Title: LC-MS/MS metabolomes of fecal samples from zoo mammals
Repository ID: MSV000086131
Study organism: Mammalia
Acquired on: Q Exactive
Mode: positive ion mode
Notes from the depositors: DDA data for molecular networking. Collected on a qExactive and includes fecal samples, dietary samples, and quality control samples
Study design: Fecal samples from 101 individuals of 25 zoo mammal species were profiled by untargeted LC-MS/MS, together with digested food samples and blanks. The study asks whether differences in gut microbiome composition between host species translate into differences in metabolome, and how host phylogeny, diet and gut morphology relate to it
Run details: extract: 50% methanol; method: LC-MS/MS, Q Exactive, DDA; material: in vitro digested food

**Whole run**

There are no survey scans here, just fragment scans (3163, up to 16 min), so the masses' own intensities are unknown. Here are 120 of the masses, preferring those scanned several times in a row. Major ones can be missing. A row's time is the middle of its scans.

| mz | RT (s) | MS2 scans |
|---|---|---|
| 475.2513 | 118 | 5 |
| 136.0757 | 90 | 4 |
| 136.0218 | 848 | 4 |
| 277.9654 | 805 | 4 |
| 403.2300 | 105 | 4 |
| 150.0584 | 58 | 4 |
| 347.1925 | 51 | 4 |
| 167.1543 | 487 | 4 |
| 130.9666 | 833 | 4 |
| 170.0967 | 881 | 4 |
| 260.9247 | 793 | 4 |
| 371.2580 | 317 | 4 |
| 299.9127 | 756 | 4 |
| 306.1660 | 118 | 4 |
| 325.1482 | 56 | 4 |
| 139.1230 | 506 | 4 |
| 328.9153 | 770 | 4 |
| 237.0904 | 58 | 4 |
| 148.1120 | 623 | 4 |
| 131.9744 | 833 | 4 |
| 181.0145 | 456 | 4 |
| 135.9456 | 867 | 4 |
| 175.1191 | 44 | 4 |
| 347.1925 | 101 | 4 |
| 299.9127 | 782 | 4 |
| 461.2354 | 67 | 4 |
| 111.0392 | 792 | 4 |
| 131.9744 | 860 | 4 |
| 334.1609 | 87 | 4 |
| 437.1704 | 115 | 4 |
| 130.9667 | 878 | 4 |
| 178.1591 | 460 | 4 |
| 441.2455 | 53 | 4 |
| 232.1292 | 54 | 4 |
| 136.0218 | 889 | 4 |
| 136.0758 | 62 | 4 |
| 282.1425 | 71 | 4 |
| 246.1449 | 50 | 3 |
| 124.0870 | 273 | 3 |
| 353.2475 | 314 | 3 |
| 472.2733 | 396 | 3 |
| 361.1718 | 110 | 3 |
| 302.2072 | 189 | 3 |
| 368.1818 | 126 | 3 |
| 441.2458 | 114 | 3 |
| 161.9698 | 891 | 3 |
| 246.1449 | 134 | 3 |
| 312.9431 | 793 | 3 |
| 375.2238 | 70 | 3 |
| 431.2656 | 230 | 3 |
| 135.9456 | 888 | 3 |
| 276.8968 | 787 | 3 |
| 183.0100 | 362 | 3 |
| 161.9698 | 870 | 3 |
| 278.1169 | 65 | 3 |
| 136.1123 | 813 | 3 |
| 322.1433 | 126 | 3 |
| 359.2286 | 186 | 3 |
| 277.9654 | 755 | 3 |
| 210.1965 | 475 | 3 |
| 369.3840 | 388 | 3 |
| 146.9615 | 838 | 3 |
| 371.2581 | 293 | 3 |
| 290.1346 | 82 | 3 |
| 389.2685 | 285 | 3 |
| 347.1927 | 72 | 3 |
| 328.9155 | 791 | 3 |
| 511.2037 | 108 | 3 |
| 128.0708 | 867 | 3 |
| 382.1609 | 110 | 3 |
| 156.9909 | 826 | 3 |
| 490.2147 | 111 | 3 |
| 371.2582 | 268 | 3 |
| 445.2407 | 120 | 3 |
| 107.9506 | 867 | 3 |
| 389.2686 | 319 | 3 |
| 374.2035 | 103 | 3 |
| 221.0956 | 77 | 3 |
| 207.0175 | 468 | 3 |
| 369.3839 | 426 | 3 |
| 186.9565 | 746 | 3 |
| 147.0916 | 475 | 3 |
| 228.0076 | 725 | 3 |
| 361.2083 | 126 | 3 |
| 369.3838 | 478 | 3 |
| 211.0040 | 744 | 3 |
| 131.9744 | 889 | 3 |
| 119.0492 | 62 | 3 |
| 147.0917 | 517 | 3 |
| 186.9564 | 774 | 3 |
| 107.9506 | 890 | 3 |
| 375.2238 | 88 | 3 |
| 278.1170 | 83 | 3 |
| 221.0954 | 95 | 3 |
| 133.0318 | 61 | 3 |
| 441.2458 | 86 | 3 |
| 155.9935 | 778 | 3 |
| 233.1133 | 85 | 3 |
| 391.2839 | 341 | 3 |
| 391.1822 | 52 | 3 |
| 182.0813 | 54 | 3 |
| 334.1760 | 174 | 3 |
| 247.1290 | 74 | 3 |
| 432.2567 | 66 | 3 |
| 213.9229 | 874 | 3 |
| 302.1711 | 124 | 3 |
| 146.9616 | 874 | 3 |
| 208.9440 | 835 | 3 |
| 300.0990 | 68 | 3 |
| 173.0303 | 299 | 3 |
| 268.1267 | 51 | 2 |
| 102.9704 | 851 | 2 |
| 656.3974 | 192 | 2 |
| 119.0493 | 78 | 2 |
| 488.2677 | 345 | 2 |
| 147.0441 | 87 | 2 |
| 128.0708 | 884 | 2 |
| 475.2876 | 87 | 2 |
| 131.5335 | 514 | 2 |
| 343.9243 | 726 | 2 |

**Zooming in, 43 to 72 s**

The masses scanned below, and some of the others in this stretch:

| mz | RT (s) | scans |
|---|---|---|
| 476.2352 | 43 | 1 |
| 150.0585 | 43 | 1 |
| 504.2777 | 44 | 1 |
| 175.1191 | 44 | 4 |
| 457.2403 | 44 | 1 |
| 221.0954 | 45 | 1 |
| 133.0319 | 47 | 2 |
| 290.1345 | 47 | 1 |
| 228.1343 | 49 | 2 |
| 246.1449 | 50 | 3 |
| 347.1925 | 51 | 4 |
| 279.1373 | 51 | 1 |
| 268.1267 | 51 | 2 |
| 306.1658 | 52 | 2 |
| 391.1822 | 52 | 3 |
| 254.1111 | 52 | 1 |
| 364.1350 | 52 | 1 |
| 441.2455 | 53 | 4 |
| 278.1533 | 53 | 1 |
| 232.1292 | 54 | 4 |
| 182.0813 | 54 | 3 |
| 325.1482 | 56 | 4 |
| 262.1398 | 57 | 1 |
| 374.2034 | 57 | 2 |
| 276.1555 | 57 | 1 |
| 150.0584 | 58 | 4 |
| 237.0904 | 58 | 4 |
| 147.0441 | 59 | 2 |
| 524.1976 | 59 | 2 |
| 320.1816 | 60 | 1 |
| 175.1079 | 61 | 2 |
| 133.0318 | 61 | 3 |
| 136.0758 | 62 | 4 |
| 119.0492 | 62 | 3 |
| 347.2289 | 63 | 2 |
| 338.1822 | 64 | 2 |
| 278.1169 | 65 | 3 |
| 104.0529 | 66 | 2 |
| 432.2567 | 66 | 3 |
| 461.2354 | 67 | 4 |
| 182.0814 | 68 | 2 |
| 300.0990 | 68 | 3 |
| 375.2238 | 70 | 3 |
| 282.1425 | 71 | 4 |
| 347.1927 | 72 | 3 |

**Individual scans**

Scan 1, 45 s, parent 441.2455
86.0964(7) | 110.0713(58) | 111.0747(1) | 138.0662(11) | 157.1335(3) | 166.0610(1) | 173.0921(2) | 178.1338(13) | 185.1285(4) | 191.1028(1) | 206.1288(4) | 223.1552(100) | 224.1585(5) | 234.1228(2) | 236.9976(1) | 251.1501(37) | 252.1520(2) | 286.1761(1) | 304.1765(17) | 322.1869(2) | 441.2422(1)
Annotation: C19H33N6O6+; most likely C19H32N6O6 as [M+H]+. No structure assigned. Confidence 1.00. Class: Polypeptides.
Structure candidates for C19H32N6O6 [M+H]+, most likely first: CC(C)CC(NC(=O)C(N)Cc1cnc[nH]1)C(=O)NC(C)C(=O)NC(C(=O)O)C(C)O (in silico) 0.09; CCC(C)C(NC(=O)C(N)Cc1cnc[nH]1)C(=O)NC(C)C(=O)NC(C(=O)O)C(C)O (in silico) 0.03; something else 0.88

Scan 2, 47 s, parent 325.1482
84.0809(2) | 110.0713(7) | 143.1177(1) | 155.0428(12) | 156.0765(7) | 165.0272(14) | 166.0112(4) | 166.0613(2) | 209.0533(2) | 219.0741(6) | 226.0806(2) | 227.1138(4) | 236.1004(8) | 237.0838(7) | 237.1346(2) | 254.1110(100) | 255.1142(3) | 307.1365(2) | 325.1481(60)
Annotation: C12H22N4NaO5+; most likely C12H22N4O5 as [M+Na]+. No structure assigned. Confidence 1.00. Class: Polypeptides.
Structure candidates for C12H22N4O5 [M+Na]+, most likely first: Val-Asn-Ala, CC(NC(=O)C(CC(N)=O)NC(=O)C(N)C(C)C)C(=O)O 0.49; something else 0.51

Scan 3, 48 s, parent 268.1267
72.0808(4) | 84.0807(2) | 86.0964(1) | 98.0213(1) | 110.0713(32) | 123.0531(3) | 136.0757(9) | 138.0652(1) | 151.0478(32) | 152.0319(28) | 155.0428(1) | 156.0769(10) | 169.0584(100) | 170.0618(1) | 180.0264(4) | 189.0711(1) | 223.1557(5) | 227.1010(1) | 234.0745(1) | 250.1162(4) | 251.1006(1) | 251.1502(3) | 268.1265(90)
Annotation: C10H19N3NaO4+; most likely C10H19N3O4 as [M+Na]+. No structure assigned. Confidence 0.98. Class: Carboxylic acids and derivatives.
Structure candidates for C10H19N3O4 [M+Na]+, most likely first: H-Val-Gln-OH, CC(C)C(N)C(=O)NC(CCC(N)=O)C(=O)O 0.23; Glutaminyl-Valine, CC(C)C(NC(=O)C(N)CCC(N)=O)C(=O)O 0.06; something else 0.71

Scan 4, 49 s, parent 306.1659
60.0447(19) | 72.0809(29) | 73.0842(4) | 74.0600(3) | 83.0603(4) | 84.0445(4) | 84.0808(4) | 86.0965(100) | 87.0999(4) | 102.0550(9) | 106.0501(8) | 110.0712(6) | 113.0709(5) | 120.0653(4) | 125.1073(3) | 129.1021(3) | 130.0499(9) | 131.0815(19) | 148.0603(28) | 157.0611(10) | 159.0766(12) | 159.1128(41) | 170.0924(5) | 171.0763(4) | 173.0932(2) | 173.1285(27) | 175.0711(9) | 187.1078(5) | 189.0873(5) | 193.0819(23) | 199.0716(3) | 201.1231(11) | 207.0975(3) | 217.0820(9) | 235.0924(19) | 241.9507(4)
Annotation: C12H24N3O6+; most likely C12H23N3O6 as [M+H]+. No structure assigned. Confidence 0.94. Class: Polypeptides.
Structure candidates for C12H23N3O6 [M+H]+, most likely first: Leu-Ser-Ser, CC(C)CC(N)C(=O)NC(CO)C(=O)NC(CO)C(=O)O 0.39; Ile-Ser-Ser, CCC(C)C(N)C(=O)NC(CO)C(=O)NC(CO)C(=O)O 0.08; something else 0.53

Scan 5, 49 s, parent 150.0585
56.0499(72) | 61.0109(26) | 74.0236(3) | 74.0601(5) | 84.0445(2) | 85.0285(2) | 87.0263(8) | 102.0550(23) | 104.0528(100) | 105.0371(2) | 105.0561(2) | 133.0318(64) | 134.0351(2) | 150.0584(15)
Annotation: C5H11NO2S, seen as [M+H]+. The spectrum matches Methionine, CSCCC(N)C(=O)O (MSI level 2). Class: Organic acids and derivatives / Carboxylic acids and derivatives.

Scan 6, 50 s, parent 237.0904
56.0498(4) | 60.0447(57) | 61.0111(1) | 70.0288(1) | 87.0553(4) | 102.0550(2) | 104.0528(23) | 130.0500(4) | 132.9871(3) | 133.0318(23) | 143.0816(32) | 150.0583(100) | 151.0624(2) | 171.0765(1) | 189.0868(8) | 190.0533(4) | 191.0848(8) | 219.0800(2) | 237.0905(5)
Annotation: Tentatively Serylmethionine, CSCCC(NC(=O)C(N)CO)C(=O)O or a related isomer (C8H16N2O4S, [M+H]+). Confidence 0.62. Class: Carboxylic acids and derivatives.

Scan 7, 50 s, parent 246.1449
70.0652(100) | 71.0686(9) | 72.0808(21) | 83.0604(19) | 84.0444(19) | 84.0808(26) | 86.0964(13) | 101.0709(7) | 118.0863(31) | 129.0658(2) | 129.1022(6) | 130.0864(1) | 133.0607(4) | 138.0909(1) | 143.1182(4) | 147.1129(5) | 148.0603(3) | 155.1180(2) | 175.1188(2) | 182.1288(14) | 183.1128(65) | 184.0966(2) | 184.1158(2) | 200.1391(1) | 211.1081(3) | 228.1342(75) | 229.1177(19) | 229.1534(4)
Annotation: Appears at about the same time as scan 3, and the two masses fit one molecule, C10H19N3O4, as [M+Na]+ there and [M+H]+ here. The ion is then C10H20N3O4+.

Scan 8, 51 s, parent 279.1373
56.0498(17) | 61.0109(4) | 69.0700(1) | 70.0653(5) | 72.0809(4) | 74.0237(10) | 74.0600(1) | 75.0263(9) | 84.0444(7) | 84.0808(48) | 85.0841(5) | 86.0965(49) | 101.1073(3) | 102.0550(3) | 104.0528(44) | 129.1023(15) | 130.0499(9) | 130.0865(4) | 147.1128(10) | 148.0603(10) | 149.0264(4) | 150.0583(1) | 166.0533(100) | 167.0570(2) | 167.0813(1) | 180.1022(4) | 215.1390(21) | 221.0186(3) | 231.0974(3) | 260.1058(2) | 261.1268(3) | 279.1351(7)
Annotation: C11H23N2O4S+; most likely C11H22N2O4S as [M+H]+. No structure assigned. Confidence 0.86. Class: Carboxylic acids and derivatives.
Structure candidates for C11H22N2O4S [M+H]+, most likely first: Ile-Met(O), CCC(C)C(N)C(=O)NC(CC[S+](C)[O-])C(=O)O 0.06; CC(C)CC(N)C(=O)NC(CCS(C)=O)C(=O)O 0.04; something else 0.90

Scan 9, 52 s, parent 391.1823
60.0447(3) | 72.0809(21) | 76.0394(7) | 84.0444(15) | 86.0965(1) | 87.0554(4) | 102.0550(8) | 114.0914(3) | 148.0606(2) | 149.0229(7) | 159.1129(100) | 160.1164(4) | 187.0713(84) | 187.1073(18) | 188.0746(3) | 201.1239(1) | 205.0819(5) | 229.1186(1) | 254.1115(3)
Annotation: C15H27N4O8+; most likely C15H26N4O8 as [M+H]+. No structure assigned. Confidence 0.99. Class: Polypeptides.
Structure candidates for C15H26N4O8 [M+H]+, most likely first: CC(C)C(NC(=O)C(N)CO)C(=O)NC(CCC(=O)O)C(=O)NCC(=O)O (in silico) 0.18; AS-I toxin, CC(C)C(NC(=O)C(N)CO)C(=O)NCC(=O)NC(CCC(=O)O)C(=O)O 0.03; something else 0.79

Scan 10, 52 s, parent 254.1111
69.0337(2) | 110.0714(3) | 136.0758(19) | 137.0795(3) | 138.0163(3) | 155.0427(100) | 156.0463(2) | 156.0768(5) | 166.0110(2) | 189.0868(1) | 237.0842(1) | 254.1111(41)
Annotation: C9H17N3NaO4+; most likely C9H17N3O4 as [M+Na]+. No structure assigned. Confidence 0.96. Class: Carboxylic acids and derivatives.
Structure candidates for C9H17N3O4 [M+Na]+, most likely first: H-Val-Asn-OH, CC(C)C(N)C(=O)NC(CC(N)=O)C(=O)O 0.18; something else 0.82

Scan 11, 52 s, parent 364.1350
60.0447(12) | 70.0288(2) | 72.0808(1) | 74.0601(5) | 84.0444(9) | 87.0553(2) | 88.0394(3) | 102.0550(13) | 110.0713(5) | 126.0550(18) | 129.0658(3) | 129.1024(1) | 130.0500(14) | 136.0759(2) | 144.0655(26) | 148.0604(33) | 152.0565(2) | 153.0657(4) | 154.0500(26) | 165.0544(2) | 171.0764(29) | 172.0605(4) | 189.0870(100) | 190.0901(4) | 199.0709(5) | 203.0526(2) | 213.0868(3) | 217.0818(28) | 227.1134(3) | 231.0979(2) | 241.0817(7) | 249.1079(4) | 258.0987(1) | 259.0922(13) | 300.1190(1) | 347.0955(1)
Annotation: C13H22N3O9+; most likely C13H21N3O9 as [M+H]+. No structure assigned. Confidence 0.97.
Structure candidates for C13H21N3O9 [M+H]+, most likely first: Asp-Thr-Glu, CC(O)C(NC(=O)C(N)CC(=O)O)C(=O)NC(CCC(=O)O)C(=O)O 0.18; Ser-Glu-Glu, NC(CO)C(=O)NC(CCC(=O)O)C(=O)NC(CCC(=O)O)C(=O)O 0.05; something else 0.77

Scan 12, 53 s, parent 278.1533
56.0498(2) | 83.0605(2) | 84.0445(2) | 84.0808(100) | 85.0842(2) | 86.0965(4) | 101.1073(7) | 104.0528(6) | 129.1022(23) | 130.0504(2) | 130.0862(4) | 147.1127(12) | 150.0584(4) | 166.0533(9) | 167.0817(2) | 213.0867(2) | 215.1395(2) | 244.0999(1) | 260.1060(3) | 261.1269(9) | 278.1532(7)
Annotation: Tentatively Lys-Met, CSCCC(NC(=O)C(N)CCCCN)C(=O)O or a related isomer (C11H23N3O3S, [M+H]+). Confidence 0.53. Class: Carboxylic acids and derivatives.

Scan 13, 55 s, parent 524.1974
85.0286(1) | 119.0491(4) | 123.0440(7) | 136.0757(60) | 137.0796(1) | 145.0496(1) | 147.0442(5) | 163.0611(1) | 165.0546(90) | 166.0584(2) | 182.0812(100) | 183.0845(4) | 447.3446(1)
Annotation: By mass alone: 136.0757 C8H10NO+, 123.0440 C7H7O2+. Commonly read as 136.0757 (tyrosine immonium), though other structures fit.

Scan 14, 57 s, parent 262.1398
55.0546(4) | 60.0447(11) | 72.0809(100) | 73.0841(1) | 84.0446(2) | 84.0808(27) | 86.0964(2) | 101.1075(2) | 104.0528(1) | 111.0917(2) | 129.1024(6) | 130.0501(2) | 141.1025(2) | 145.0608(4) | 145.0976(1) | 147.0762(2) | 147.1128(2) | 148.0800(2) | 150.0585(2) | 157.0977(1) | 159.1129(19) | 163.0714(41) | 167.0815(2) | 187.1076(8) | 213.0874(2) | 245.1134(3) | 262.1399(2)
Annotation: C10H20N3O5+; most likely C10H19N3O5 as [M+H]+. No structure assigned. Confidence 0.97.
Structure candidates for C10H19N3O5 [M+H]+, most likely first: Val-Ser-Gly, CC(C)C(N)C(=O)NC(CO)C(=O)NCC(=O)O 0.30; something else 0.70

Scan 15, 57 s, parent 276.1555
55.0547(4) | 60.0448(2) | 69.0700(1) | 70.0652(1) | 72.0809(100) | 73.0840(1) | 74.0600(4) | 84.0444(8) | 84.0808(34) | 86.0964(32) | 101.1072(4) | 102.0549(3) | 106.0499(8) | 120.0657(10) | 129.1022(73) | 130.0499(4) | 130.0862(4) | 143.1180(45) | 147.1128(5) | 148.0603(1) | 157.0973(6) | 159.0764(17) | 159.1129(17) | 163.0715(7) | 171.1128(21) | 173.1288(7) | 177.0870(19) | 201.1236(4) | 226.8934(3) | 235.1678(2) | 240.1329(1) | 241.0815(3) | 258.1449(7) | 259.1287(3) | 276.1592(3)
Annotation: C11H22N3O5+; most likely C11H21N3O5 as [M+H]+. No structure assigned. Confidence 0.95.

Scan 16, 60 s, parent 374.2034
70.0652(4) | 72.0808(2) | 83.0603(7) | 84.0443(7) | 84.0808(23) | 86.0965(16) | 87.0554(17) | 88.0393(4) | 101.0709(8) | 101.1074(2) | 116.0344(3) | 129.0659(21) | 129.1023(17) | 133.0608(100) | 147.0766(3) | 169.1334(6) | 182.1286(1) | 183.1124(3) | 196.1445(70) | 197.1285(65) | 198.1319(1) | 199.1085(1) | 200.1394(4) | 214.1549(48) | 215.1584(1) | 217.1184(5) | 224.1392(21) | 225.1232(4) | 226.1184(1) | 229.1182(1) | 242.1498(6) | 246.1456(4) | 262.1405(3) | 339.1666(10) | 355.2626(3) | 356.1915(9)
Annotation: Tentatively Gln-Leu-Asn, CC(C)CC(NC(=O)C(N)CCC(N)=O)C(=O)NC(CC(N)=O)C(=O)O or a related isomer (C15H27N5O6, [M+H]+). Confidence 0.51. Class: Polypeptides.
Structure candidates for C15H27N5O6 [M+H]+, most likely first: Gln-Leu-Asn, CC(C)CC(NC(=O)C(N)CCC(N)=O)C(=O)NC(CC(N)=O)C(=O)O 0.25; Gln-Ile-Asn, CCC(C)C(NC(=O)C(N)CCC(N)=O)C(=O)NC(CC(N)=O)C(=O)O 0.04; something else 0.71

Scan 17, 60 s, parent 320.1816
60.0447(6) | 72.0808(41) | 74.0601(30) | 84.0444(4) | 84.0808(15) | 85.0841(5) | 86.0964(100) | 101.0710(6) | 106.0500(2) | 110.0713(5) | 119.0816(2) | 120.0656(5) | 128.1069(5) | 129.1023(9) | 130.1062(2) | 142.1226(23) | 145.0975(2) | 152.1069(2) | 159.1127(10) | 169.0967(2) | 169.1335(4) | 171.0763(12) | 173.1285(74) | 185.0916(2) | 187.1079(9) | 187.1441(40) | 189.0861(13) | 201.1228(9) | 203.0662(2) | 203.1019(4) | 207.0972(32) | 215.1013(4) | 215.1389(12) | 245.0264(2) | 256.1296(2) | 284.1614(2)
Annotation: C13H26N3O6+; most likely C13H25N3O6 as [M+H]+. No structure assigned. Confidence 0.99. Class: Polypeptides.
Structure candidates for C13H25N3O6 [M+H]+, most likely first: Leu-Thr-Ser, CC(C)CC(N)C(=O)NC(C(=O)NC(CO)C(=O)O)C(C)O 0.13; something else 0.87

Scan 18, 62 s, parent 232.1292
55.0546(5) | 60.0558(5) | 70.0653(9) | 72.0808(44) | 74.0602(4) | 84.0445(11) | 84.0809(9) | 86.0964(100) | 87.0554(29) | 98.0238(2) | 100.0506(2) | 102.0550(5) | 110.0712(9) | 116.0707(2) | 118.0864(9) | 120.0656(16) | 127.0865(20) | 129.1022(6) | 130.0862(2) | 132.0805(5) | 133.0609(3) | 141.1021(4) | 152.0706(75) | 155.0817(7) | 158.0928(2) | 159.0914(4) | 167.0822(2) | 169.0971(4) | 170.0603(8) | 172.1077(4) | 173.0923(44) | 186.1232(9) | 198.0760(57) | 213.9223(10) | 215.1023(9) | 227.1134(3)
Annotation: Appears at about the same time as scan 10, and together they fit one molecule, C9H17N3O4, as [M+Na]+ there and [M+H]+ here. That would make the ion C9H18N3O4+.
Structure candidates for C9H17N3O4 [M+H]+, most likely first: Asn-Val, CC(C)C(NC(=O)C(N)CC(N)=O)C(=O)O 0.32; something else 0.68

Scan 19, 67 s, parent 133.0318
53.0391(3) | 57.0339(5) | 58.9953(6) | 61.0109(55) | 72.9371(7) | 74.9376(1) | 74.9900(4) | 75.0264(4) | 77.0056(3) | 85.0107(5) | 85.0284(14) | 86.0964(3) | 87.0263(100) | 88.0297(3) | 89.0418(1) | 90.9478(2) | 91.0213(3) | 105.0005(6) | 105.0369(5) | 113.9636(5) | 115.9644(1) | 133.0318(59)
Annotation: This mass peaks at the same time as that of scan 5, and the two masses fit one molecule, C5H11NO2S, as [M+H]+ there and [M+H-NH3]+ here. So this ion is probably C5H9O2S+.

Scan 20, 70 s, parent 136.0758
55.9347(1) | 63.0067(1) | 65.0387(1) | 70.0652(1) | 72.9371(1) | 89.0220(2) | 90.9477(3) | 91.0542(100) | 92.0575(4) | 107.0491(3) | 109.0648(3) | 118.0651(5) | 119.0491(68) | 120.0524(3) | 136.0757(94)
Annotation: Composition C8H10NO+; not identified further. May be an in-source fragment. Confidence 1.00.

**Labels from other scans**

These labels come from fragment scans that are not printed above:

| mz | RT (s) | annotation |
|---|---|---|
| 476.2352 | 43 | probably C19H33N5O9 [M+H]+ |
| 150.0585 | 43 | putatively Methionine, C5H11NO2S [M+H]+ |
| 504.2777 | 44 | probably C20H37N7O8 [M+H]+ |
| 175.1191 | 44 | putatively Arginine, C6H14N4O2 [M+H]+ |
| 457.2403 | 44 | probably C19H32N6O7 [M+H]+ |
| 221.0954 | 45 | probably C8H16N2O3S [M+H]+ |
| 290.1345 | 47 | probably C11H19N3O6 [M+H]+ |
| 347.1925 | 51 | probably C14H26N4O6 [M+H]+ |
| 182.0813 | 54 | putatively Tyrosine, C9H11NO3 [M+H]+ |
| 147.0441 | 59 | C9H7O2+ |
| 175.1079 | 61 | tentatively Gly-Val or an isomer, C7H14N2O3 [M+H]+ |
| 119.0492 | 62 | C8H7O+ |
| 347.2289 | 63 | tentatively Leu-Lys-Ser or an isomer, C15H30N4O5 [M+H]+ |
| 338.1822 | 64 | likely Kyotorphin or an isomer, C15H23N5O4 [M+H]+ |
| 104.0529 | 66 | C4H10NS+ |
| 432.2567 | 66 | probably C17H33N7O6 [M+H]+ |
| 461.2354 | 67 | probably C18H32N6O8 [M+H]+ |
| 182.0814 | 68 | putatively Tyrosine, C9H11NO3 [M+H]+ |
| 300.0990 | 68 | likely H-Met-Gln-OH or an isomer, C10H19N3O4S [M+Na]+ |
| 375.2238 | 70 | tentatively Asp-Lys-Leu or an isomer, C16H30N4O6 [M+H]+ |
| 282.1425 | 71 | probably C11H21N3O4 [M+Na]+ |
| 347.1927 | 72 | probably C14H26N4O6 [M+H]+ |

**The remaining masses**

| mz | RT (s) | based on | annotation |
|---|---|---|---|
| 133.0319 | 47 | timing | probably [M+H-NH3]+ of the molecule that gives 150.0585 (putatively Methionine) |
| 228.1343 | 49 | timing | probably [M+H-H2O]+ of the molecule that gives 246.1449 (C10H19N3O4) |
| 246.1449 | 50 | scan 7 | probably C10H19N3O4 [M+H]+ |
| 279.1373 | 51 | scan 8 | probably C11H22N2O4S [M+H]+ |
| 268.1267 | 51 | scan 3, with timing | probably [M+Na]+ of the molecule that gives 246.1449 (C10H19N3O4) |
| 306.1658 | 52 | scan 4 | probably C12H23N3O6 [M+H]+ |
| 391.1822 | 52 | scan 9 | probably C15H26N4O8 [M+H]+ |
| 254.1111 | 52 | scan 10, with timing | probably [M+Na]+ of the molecule that gives 232.1292 (C9H17N3O4) |
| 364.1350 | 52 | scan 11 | probably C13H21N3O9 [M+H]+ |
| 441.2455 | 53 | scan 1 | probably C19H32N6O6 [M+H]+ |
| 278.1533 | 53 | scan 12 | tentatively Lys-Met or an isomer, C11H23N3O3S [M+H]+ |
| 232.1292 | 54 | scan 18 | probably C9H17N3O4 [M+H]+ |
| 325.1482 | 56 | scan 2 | probably C12H22N4O5 [M+Na]+ |
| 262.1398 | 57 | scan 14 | probably C10H19N3O5 [M+H]+ |
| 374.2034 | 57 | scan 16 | tentatively Gln-Leu-Asn or an isomer, C15H27N5O6 [M+H]+ |
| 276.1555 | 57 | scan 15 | probably C11H21N3O5 [M+H]+ |
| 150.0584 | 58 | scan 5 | putatively Methionine, C5H11NO2S [M+H]+ |
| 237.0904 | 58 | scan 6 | tentatively Serylmethionine or an isomer, C8H16N2O4S [M+H]+ |
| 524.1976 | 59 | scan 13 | not assigned |
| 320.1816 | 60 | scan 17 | probably C13H25N3O6 [M+H]+ |
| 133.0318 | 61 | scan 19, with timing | probably [M+H-NH3]+ of the molecule that gives 150.0584 (putatively Methionine) |
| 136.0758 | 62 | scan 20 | C8H10NO+ |
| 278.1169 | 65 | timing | probably [M+H]+ of the molecule that gives 300.0990 (likely H-Met-Gln-OH or an isomer) |

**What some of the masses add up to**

- At 43 s, 2 masses probably come from one molecule, putatively Methionine (C5H11NO2S): 150.0585 [M+H]+ and 133.0319 [M+H-NH3]+.
- At 50 s, 3 masses probably come from one molecule, C10H19N3O4: 246.1449 [M+H]+, 268.1267 [M+Na]+ and 228.1343 [M+H-H2O]+.
- At 54 s, 2 masses probably come from one molecule, C9H17N3O4: 232.1292 [M+H]+ and 254.1111 [M+Na]+.
- At 58 s, 2 masses probably come from one molecule, putatively Methionine (C5H11NO2S): 150.0584 [M+H]+ and 133.0318 [M+H-NH3]+.
- At 68 s, 2 masses probably come from one molecule, likely H-Met-Gln-OH or an isomer (C10H19N3O4S): 300.0990 [M+Na]+ and 278.1169 [M+H]+.